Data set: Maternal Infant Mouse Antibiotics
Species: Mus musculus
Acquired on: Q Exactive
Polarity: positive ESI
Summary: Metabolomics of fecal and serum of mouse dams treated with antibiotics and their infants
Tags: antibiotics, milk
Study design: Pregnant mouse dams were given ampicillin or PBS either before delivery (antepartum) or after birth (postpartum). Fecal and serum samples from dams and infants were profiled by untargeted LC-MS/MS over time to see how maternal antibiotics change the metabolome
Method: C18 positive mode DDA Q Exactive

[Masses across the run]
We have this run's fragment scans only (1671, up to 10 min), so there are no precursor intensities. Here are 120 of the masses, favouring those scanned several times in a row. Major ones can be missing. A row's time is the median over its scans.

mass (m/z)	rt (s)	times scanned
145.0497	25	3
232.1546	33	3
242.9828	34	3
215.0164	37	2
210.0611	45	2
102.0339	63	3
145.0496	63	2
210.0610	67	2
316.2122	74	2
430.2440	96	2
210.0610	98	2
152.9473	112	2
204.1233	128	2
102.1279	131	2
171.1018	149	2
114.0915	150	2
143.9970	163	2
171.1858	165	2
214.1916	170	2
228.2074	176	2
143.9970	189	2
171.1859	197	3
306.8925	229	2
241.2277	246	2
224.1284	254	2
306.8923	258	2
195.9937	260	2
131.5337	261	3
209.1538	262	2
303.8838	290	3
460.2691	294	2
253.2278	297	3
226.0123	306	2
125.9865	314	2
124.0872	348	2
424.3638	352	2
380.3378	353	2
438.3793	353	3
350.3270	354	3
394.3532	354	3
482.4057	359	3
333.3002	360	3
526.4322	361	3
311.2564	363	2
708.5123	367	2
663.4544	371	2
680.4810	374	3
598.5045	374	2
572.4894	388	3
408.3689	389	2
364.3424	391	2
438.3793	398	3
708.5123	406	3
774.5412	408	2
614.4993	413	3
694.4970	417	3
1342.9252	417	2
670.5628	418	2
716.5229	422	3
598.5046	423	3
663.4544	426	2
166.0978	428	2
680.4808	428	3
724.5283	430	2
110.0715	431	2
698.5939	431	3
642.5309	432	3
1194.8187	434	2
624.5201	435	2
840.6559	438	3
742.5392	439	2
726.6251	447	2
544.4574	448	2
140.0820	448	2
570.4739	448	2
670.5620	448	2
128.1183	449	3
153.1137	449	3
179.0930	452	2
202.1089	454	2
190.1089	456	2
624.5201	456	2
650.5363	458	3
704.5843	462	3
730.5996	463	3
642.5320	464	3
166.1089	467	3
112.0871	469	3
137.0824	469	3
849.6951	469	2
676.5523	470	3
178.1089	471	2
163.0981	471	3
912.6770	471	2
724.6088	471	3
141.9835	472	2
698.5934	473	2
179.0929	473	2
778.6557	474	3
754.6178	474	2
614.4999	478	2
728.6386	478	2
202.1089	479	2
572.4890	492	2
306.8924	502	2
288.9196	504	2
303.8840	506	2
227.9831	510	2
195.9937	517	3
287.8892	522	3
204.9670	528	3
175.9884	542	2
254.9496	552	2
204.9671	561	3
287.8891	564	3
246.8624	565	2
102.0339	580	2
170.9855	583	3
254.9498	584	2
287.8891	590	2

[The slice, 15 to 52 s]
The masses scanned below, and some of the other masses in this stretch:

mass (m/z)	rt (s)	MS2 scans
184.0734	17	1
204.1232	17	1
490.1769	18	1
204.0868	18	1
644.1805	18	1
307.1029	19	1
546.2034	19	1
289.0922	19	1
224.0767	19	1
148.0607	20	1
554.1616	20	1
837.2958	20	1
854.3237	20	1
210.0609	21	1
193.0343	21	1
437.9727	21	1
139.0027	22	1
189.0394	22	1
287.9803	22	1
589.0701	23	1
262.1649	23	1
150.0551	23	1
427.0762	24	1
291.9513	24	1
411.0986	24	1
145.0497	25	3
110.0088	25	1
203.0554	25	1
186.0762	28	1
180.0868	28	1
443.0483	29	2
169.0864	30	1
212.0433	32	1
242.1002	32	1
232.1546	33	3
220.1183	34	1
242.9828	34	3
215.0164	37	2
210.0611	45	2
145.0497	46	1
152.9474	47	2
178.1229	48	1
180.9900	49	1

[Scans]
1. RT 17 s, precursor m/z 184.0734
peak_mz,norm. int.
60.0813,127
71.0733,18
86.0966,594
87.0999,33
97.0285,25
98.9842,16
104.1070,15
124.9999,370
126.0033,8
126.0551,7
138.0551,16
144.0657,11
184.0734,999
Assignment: Level 2: Phosphocholine | C5H15NO4P | [M]+ | C[N+](C)(C)CCOP(=O)(O)O. Belongs to Organonitrogen compounds.
Fragment ions: 60.0813 C3H10N+ protonated trimethylamine; 86.0966 C5H12N+ (loss of H3PO4); 98.9842 H4O4P+ (loss of C5H11N); 104.1070 C5H14NO+ choline; 124.9999 C2H6O4P+ (loss of C3H9N); 184.0734 precursor

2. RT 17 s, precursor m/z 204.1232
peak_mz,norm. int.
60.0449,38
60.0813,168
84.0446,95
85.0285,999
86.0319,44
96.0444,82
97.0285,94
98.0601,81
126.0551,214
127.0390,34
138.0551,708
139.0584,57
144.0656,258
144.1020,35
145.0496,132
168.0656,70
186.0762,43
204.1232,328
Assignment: Tentatively Acetylcarnitine, CC(=O)OC(CC(=O)O)C[N+](C)(C)C or a related isomer (C9H18NO4, [M]+). (p = 0.57). Likely class: Fatty Acyls.
Fragment ions: 60.0813 C3H10N+; 84.0446 C4H6NO+; 85.0285 C4H5O2+; 96.0444 C5H6NO+; 97.0285 C5H5O2+; 98.0601 C5H8NO+; 126.0551 C6H8NO2+; 138.0551 C7H8NO2+; 144.0656 C6H10NO3+ (loss of C3H8O); 145.0496 C6H9O4+ (loss of C3H9N); 204.1232 precursor

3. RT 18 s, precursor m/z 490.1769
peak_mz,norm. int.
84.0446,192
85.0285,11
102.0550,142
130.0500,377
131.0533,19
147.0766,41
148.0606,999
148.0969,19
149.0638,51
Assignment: Likely magnesium adduct ion: MgC17H30N4O11+. (p = 0.56)

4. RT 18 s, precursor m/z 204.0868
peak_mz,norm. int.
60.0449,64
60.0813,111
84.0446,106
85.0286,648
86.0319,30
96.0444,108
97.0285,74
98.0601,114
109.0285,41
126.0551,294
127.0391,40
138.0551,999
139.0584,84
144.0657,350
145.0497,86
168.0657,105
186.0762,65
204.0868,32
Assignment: Tentatively N-acetylglucosamine, CC(=O)NC1C(O)OC(CO)C(O)C1O (C8H15NO6, [M+H-H2O]+). (p = 0.57). Likely class: Organooxygen compounds.
Possible structures (probability): N-acetylglucosamine, CC(=O)NC1C(O)OC(CO)C(O)C1O as [M+H-H2O]+ (57%); N-Acetyl-glucopyranosylamine, CC(=O)NC1OC(CO)C(O)C(O)C1O as [M+H-H2O]+ (9%); CC1=NC2C(O1)OC(CO)C(O)C2O as [M+H]+ (3%); not listed (31%)
Fragment ions: 60.0449 C2H6NO+; 60.0813 C3H10N+; 84.0446 C4H6NO+; 85.0286 C4H5O2+; 96.0444 C5H6NO+; 97.0285 C5H5O2+; 98.0601 C5H8NO+; 109.0285 C6H5O2+; 126.0551 C6H8NO2+ (loss of C2H6O3); 127.0391 C6H7O3+ (loss of C2H7NO2); 138.0551 C7H8NO2+; 144.0657 C6H10NO3+ (loss of C2H4O2); 145.0497 C6H9O4+ (loss of C2H5NO); 168.0657 C8H10NO3+ (loss of 2 H2O); 186.0762 C8H12NO4+ (loss of H2O); 204.0868 precursor

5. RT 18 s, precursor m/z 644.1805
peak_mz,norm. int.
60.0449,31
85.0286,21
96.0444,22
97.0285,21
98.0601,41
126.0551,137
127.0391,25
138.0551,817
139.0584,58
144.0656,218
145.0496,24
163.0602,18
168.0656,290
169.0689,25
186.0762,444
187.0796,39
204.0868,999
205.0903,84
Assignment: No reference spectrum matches. Formula: undetermined. Low-mass fragments fit 168.0656 C8H10NO3+, 144.0656 C6H10NO3+, 138.0551 C7H8NO2+, 126.0551 C6H8NO2+.

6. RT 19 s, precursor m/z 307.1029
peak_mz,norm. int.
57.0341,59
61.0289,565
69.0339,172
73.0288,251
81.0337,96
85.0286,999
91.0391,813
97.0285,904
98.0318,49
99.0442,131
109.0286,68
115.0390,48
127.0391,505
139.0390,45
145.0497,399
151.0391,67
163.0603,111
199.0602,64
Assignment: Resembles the [M+H-H2O]+ spectrum of Melibiose (OCC1OC(OCC2OC(O)C(O)C(O)C2O)C(O)C(O)C1O, m/z 325.1129); the precursor differs by -H2O. That gives C12H19O9+. The formula is firmer than the structure.
Fragment ions: 57.0341 C3H5O+; 61.0289 C2H5O2+; 69.0339 C4H5O+; 73.0288 C3H5O2+; 81.0337 C5H5O+; 85.0286 C4H5O2+; 91.0391 C3H7O3+; 97.0285 C5H5O2+; 99.0442 C5H7O2+; 109.0286 C6H5O2+; 115.0390 C5H7O3+; 127.0391 C6H7O3+; 145.0497 C6H9O4+; 163.0603 C6H11O5+

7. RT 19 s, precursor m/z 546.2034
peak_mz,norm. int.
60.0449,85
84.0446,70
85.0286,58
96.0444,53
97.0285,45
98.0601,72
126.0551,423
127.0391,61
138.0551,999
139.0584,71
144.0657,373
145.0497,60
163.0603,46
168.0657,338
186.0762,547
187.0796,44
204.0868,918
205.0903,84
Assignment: Tentatively beta-Galp-(1->4)-Glcp-(1->3)-GalpNAc, CC(=O)NC1C(O)OC(CO)C(O)C1OC1OC(CO)C(OC2OC(CO)C(O)C(O)C2O)C(O)C1O or a related isomer (C20H35NO16, [M+H]+). (p = 0.51). Likely class: Organooxygen compounds.
Fragment ions: 60.0449 C2H6NO+; 84.0446 C4H6NO+; 85.0286 C4H5O2+; 96.0444 C5H6NO+; 97.0285 C5H5O2+; 98.0601 C5H8NO+; 126.0551 C6H8NO2+; 127.0391 C6H7O3+; 138.0551 C7H8NO2+; 144.0657 C6H10NO3+; 145.0497 C6H9O4+; 163.0603 C6H11O5+; 168.0657 C8H10NO3+; 186.0762 C8H12NO4+; 204.0868 C8H14NO5+

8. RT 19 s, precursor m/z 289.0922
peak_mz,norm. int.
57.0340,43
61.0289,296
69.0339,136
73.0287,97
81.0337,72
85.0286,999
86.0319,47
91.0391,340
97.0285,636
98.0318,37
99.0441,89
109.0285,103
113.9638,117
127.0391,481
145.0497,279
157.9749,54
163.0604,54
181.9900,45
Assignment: The ion is C12H17O8+. (p = 1.00).
Fragment ions: 57.0340 C3H5O+; 61.0289 C2H5O2+; 69.0339 C4H5O+; 73.0287 C3H5O2+; 81.0337 C5H5O+; 85.0286 C4H5O2+; 91.0391 C3H7O3+; 97.0285 C5H5O2+; 99.0441 C5H7O2+; 109.0285 C6H5O2+; 127.0391 C6H7O3+; 145.0497 C6H9O4+; 163.0604 C6H11O5+

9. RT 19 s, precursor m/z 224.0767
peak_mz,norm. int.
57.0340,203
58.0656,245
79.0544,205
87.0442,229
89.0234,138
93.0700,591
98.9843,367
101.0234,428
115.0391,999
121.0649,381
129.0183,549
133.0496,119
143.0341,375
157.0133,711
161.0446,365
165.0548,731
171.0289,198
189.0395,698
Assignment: The ion is C7H14NO7+. (p = 1.00).
Fragment ions: 57.0340 C3H5O+; 79.0544 C6H7+; 87.0442 C4H7O2+; 89.0234 C3H5O3+; 101.0234 C4H5O3+; 115.0391 C5H7O3+; 129.0183 C5H5O4+; 133.0496 C5H9O4+ (loss of C2H5NO3); 143.0341 C6H7O4+; 157.0133 C6H5O5+; 161.0446 C6H9O5+ (loss of CH5NO2); 171.0289 C7H7O5+ (loss of 2 H2O + NH3); 189.0395 C7H9O6+ (loss of H2O + NH3)

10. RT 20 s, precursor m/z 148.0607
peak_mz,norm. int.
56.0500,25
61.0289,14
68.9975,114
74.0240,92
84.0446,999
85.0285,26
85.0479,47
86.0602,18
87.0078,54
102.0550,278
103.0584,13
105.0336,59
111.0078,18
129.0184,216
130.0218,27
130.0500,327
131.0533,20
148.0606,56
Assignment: glutamic acid, C5H9NO4, [M+H]+, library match (level 2). SMILES NC(CCC(=O)O)C(=O)O. Belongs to Organic acids and derivatives > Carboxylic acids and derivatives.
Fragment ions: 56.0500 C3H6N+ (loss of C2H4O4); 84.0446 C4H6NO+ (loss of CH2O2 + H2O); 85.0285 C4H5O2+ (loss of CH5NO2); 102.0550 C4H8NO2+ (loss of CH2O2); 130.0500 C5H8NO3+ (loss of H2O); 148.0606 precursor

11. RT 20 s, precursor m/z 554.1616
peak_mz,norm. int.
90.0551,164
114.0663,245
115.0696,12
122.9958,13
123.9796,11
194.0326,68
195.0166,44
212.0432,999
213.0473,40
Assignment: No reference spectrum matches. Candidate ion formulas, none certain: C29H30Cl2N3O4+ 0.09. Low-mass fragments fit 114.0663 C4H8N3O+, 90.0551 C3H8NO2+.

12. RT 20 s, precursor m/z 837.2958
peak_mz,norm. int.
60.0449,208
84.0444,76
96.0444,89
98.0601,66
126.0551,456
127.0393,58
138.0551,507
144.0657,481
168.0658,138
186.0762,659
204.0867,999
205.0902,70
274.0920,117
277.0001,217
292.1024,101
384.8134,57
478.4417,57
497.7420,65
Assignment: Tentatively beta-GalpNAc-(1->4)-[alpha-Neup5Ac-(2->3)]-Galp-(1->4)-Glcp, CC(=O)NC1C(OC2C(CO)OC(OC3C(CO)OC(O)C(O)C3O)C(O)C2OC2(C(=O)O)CC(O)C(NC(C)=O)C(C(O)C(O)CO)O2)OC(CO)C(O)C1O or a related isomer (C31H52N2O24, [M+H]+). (p = 0.52). Likely class: Organooxygen compounds.
Fragment ions: 60.0449 C2H6NO+; 84.0444 C4H6NO+; 96.0444 C5H6NO+; 98.0601 C5H8NO+; 126.0551 C6H8NO2+; 127.0393 C6H7O3+; 138.0551 C7H8NO2+; 144.0657 C6H10NO3+; 168.0658 C8H10NO3+; 186.0762 C8H12NO4+; 204.0867 C8H14NO5+; 274.0920 C11H16NO7+; 292.1024 C11H18NO8+

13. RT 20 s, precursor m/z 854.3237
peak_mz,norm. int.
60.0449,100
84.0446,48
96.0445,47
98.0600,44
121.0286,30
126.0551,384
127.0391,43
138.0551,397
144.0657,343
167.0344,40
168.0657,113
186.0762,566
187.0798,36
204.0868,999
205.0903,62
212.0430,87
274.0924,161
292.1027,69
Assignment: Appears at about the same time as scan 12, and together they fit one molecule, C31H52N2O24, as [M+H]+ there and [M+NH4]+ here. That would make the ion C31H56N3O24+.
Fragment ions: 60.0449 C2H6NO+; 84.0446 C4H6NO+; 96.0445 C5H6NO+; 98.0600 C5H8NO+; 126.0551 C6H8NO2+; 127.0391 C6H7O3+; 138.0551 C7H8NO2+; 144.0657 C6H10NO3+; 167.0344 C8H7O4+; 168.0657 C8H10NO3+; 186.0762 C8H12NO4+; 204.0868 C8H14NO5+; 274.0924 C11H16NO7+; 292.1027 C11H18NO8+

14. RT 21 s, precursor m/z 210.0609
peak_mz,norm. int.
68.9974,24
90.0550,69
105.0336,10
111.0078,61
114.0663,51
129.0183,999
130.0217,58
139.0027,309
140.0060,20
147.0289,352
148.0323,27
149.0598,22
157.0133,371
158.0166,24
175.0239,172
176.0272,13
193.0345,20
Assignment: The ion is C6H12NO7+. (p = 1.00). Likely class: Carboxylic acids and derivatives.
Fragment ions: 111.0078 C5H3O3+; 129.0183 C5H5O4+; 147.0289 C5H7O5+ (loss of CH5NO2); 157.0133 C6H5O5+ (loss of 2 H2O + NH3); 175.0239 C6H7O6+ (loss of H2O + NH3)

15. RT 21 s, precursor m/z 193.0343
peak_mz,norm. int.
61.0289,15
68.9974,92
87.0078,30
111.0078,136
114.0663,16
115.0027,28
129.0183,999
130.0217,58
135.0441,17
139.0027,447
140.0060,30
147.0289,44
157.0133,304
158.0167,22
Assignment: Putatively Citric acid (C6H8O7, [M+H]+): O=C(O)CC(O)(CC(=O)O)C(=O)O. Belongs to Organic acids and derivatives / Carboxylic acids and derivatives.
Fragment ions: 68.9974 C3HO2+; 87.0078 C3H3O3+; 111.0078 C5H3O3+; 115.0027 C4H3O4+ (loss of C2H6O3); 129.0183 C5H5O4+ (loss of CH2O2 + H2O); 147.0289 C5H7O5+ (loss of CH2O2); 157.0133 C6H5O5+ (loss of 2 H2O)

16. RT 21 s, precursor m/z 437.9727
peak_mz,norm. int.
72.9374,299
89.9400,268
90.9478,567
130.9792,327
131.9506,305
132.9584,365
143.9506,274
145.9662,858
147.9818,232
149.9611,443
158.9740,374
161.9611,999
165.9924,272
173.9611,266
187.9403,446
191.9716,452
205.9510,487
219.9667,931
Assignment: Reads as inorganic or metal-containing ion. (p = 0.80)

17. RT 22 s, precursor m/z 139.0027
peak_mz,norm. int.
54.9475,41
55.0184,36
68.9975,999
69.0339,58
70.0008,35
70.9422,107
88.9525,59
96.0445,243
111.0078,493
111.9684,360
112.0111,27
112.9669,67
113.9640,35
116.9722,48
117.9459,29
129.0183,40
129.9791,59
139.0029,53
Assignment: Best ion formula, uncertain: C6H3O4+. May be an in-source fragment. (p = 0.53).
Fragment ions: 68.9975 C3HO2+ (loss of C3H2O2); 111.0078 C5H3O3+ (loss of CO); 139.0029 precursor

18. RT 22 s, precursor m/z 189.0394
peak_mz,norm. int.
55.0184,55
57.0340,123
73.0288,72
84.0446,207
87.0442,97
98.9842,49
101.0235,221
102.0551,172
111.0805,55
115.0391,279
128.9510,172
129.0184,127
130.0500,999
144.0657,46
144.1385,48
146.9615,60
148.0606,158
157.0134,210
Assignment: Best ion formula, uncertain: C7H9O6+. Much of the strong signal is not assigned to this ion.

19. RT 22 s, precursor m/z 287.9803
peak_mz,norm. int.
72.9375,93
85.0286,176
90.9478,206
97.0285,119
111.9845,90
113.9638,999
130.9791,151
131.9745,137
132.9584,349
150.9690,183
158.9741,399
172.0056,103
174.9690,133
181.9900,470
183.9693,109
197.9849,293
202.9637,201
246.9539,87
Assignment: Reads as inorganic or metal-containing ion. (p = 0.80)

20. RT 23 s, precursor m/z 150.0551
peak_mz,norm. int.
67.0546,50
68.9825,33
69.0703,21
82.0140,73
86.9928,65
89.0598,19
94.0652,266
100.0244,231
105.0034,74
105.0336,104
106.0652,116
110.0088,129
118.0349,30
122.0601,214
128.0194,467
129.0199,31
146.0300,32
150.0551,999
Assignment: Best ion formula, uncertain: C8H8NO2+.

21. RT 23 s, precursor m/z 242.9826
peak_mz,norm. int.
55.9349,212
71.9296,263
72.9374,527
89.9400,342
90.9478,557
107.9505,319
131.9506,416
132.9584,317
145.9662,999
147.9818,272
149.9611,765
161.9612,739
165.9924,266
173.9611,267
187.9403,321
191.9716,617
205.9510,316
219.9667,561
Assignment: Reads as inorganic or metal-containing ion. (p = 0.80)

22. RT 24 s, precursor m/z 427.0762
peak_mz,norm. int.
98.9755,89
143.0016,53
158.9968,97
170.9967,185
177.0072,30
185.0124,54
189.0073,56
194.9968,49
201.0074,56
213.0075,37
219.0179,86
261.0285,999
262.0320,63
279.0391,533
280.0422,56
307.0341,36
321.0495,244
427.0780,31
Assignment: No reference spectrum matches. Candidate ion formulas, none certain: C19H20N2NaO4S2+ 0.10.

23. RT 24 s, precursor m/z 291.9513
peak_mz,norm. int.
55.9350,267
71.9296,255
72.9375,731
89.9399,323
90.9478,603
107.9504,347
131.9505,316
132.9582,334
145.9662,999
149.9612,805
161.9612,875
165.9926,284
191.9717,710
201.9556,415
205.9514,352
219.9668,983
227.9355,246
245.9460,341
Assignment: Reads as inorganic or metal-containing ion. (p = 0.80)

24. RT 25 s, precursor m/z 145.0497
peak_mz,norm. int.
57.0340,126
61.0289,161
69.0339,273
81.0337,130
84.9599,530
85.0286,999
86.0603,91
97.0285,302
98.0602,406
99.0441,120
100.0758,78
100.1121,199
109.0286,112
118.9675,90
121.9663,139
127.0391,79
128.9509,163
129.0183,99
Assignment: The ion is C6H9O4+. (p = 1.00).
Fragment ions: 57.0340 C3H5O+ (loss of C3H4O3); 61.0289 C2H5O2+ (loss of C4H4O2); 69.0339 C4H5O+ (loss of C2H4O3); 81.0337 C5H5O+ (loss of CH2O2 + H2O); 85.0286 C4H5O2+ (loss of C2H4O2); 97.0285 C5H5O2+ (loss of CH4O2); 99.0441 C5H7O2+ (loss of CH2O2); 109.0286 C6H5O2+ (loss of 2 H2O); 127.0391 C6H7O3+ (loss of H2O); 129.0183 C5H5O4+ (loss of CH4)

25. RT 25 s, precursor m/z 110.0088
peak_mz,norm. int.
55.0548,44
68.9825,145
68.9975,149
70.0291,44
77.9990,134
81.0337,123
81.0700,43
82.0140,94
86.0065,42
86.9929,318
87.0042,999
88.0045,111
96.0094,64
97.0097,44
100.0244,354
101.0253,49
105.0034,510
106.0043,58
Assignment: Likely magnesium adduct ion: MgC3H4NO2+. (p = 0.94)

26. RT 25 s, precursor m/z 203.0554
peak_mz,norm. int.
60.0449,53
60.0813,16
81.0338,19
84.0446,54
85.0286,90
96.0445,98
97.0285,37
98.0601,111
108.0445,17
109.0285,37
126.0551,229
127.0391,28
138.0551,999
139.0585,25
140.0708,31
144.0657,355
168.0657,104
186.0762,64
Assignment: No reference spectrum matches. Formula: undetermined. Low-mass fragments fit 168.0657 C8H10NO3+, 138.0551 C7H8NO2+, 126.0551 C6H8NO2+, 98.0601 C5H8NO+, 96.0445 C5H6NO+, 85.0286 C4H5O2+, 84.0446 C4H6NO+, 60.0449 C2H6NO+.

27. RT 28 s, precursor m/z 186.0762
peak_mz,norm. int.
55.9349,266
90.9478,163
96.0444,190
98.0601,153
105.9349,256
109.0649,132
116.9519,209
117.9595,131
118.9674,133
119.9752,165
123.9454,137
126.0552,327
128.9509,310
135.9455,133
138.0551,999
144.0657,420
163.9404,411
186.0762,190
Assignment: The ion is C8H12NO4+.

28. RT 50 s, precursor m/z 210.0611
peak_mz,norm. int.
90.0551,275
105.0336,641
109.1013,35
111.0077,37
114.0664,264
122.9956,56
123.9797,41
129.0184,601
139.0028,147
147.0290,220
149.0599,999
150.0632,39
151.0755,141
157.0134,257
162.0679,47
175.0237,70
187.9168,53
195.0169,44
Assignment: The ion is C6H12NO7+.

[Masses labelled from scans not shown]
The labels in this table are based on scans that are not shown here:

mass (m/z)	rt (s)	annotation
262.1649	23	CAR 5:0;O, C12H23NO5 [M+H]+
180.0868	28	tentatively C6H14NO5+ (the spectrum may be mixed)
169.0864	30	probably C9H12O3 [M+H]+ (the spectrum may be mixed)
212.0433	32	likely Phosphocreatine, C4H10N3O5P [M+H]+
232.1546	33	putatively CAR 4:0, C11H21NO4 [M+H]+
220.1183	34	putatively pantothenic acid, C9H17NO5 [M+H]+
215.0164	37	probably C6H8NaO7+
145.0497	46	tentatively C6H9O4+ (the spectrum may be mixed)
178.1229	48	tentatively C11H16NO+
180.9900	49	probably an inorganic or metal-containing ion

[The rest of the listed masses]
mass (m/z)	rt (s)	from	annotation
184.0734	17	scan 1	putatively Phosphocholine, C5H15NO4P [M]+
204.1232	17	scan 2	tentatively Acetylcarnitine or an isomer, C9H18NO4 [M]+
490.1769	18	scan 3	probably a magnesium adduct ion
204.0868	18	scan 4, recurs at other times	tentatively N-acetylglucosamine, C8H15NO6 [M+H-H2O]+ (perhaps background, or a peak's tail)
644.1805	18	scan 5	unassigned
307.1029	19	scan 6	C12H19O9+
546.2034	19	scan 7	tentatively beta-Galp-(1->4)-Glcp-(1->3)-GalpNAc or an isomer, C20H35NO16 [M+H]+
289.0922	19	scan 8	C12H17O8+
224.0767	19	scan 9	C7H14NO7+
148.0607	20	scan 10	putatively glutamic acid, C5H9NO4 [M+H]+
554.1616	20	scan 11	unassigned
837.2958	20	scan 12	tentatively beta-GalpNAc-(1->4)-[alpha-Neup5Ac-(2->3)]-Galp-(1->4)-Glcp or an isomer, C31H52N2O24 [M+H]+
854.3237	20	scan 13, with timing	probably [M+NH4]+ of the molecule that gives 837.2958 (C31H52N2O24)
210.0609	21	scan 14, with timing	probably [M+NH4]+ of the molecule that gives 193.0343 (putatively Citric acid)
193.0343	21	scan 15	putatively Citric acid, C6H8O7 [M+H]+
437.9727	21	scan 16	probably an inorganic or metal-containing ion
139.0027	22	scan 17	tentatively C6H3O4+
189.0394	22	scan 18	tentatively C7H9O6+ (the spectrum may be mixed)
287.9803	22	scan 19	probably an inorganic or metal-containing ion
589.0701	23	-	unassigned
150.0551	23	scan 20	tentatively C8H8NO2+
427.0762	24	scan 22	unassigned
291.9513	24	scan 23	probably an inorganic or metal-containing ion
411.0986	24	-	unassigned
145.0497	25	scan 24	C6H9O4+
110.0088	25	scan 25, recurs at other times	probably a magnesium adduct ion (perhaps background, or a peak's tail)
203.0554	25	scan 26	unassigned
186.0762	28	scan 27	probably C8H12NO4+
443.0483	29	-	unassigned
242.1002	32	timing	probably [M+Na]+ of the molecule that gives 220.1183 (putatively pantothenic acid)
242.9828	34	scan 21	probably an inorganic or metal-containing ion
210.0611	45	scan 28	probably C6H12NO7+
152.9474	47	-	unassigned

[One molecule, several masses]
- At 20 s, 2 masses probably come from one molecule, tentatively beta-GalpNAc-(1->4)-[alpha-Neup5Ac-(2->3)]-Galp-(1->4)-Glcp or an isomer (C31H52N2O24): 837.2958 [M+H]+ and 854.3237 [M+NH4]+.
- At 21 s, 2 masses probably come from one molecule, putatively Citric acid (C6H8O7): 193.0343 [M+H]+ and 210.0609 [M+NH4]+.
- At 34 s, 2 masses probably come from one molecule, putatively pantothenic acid (C9H17NO5): 220.1183 [M+H]+ and 242.1002 [M+Na]+.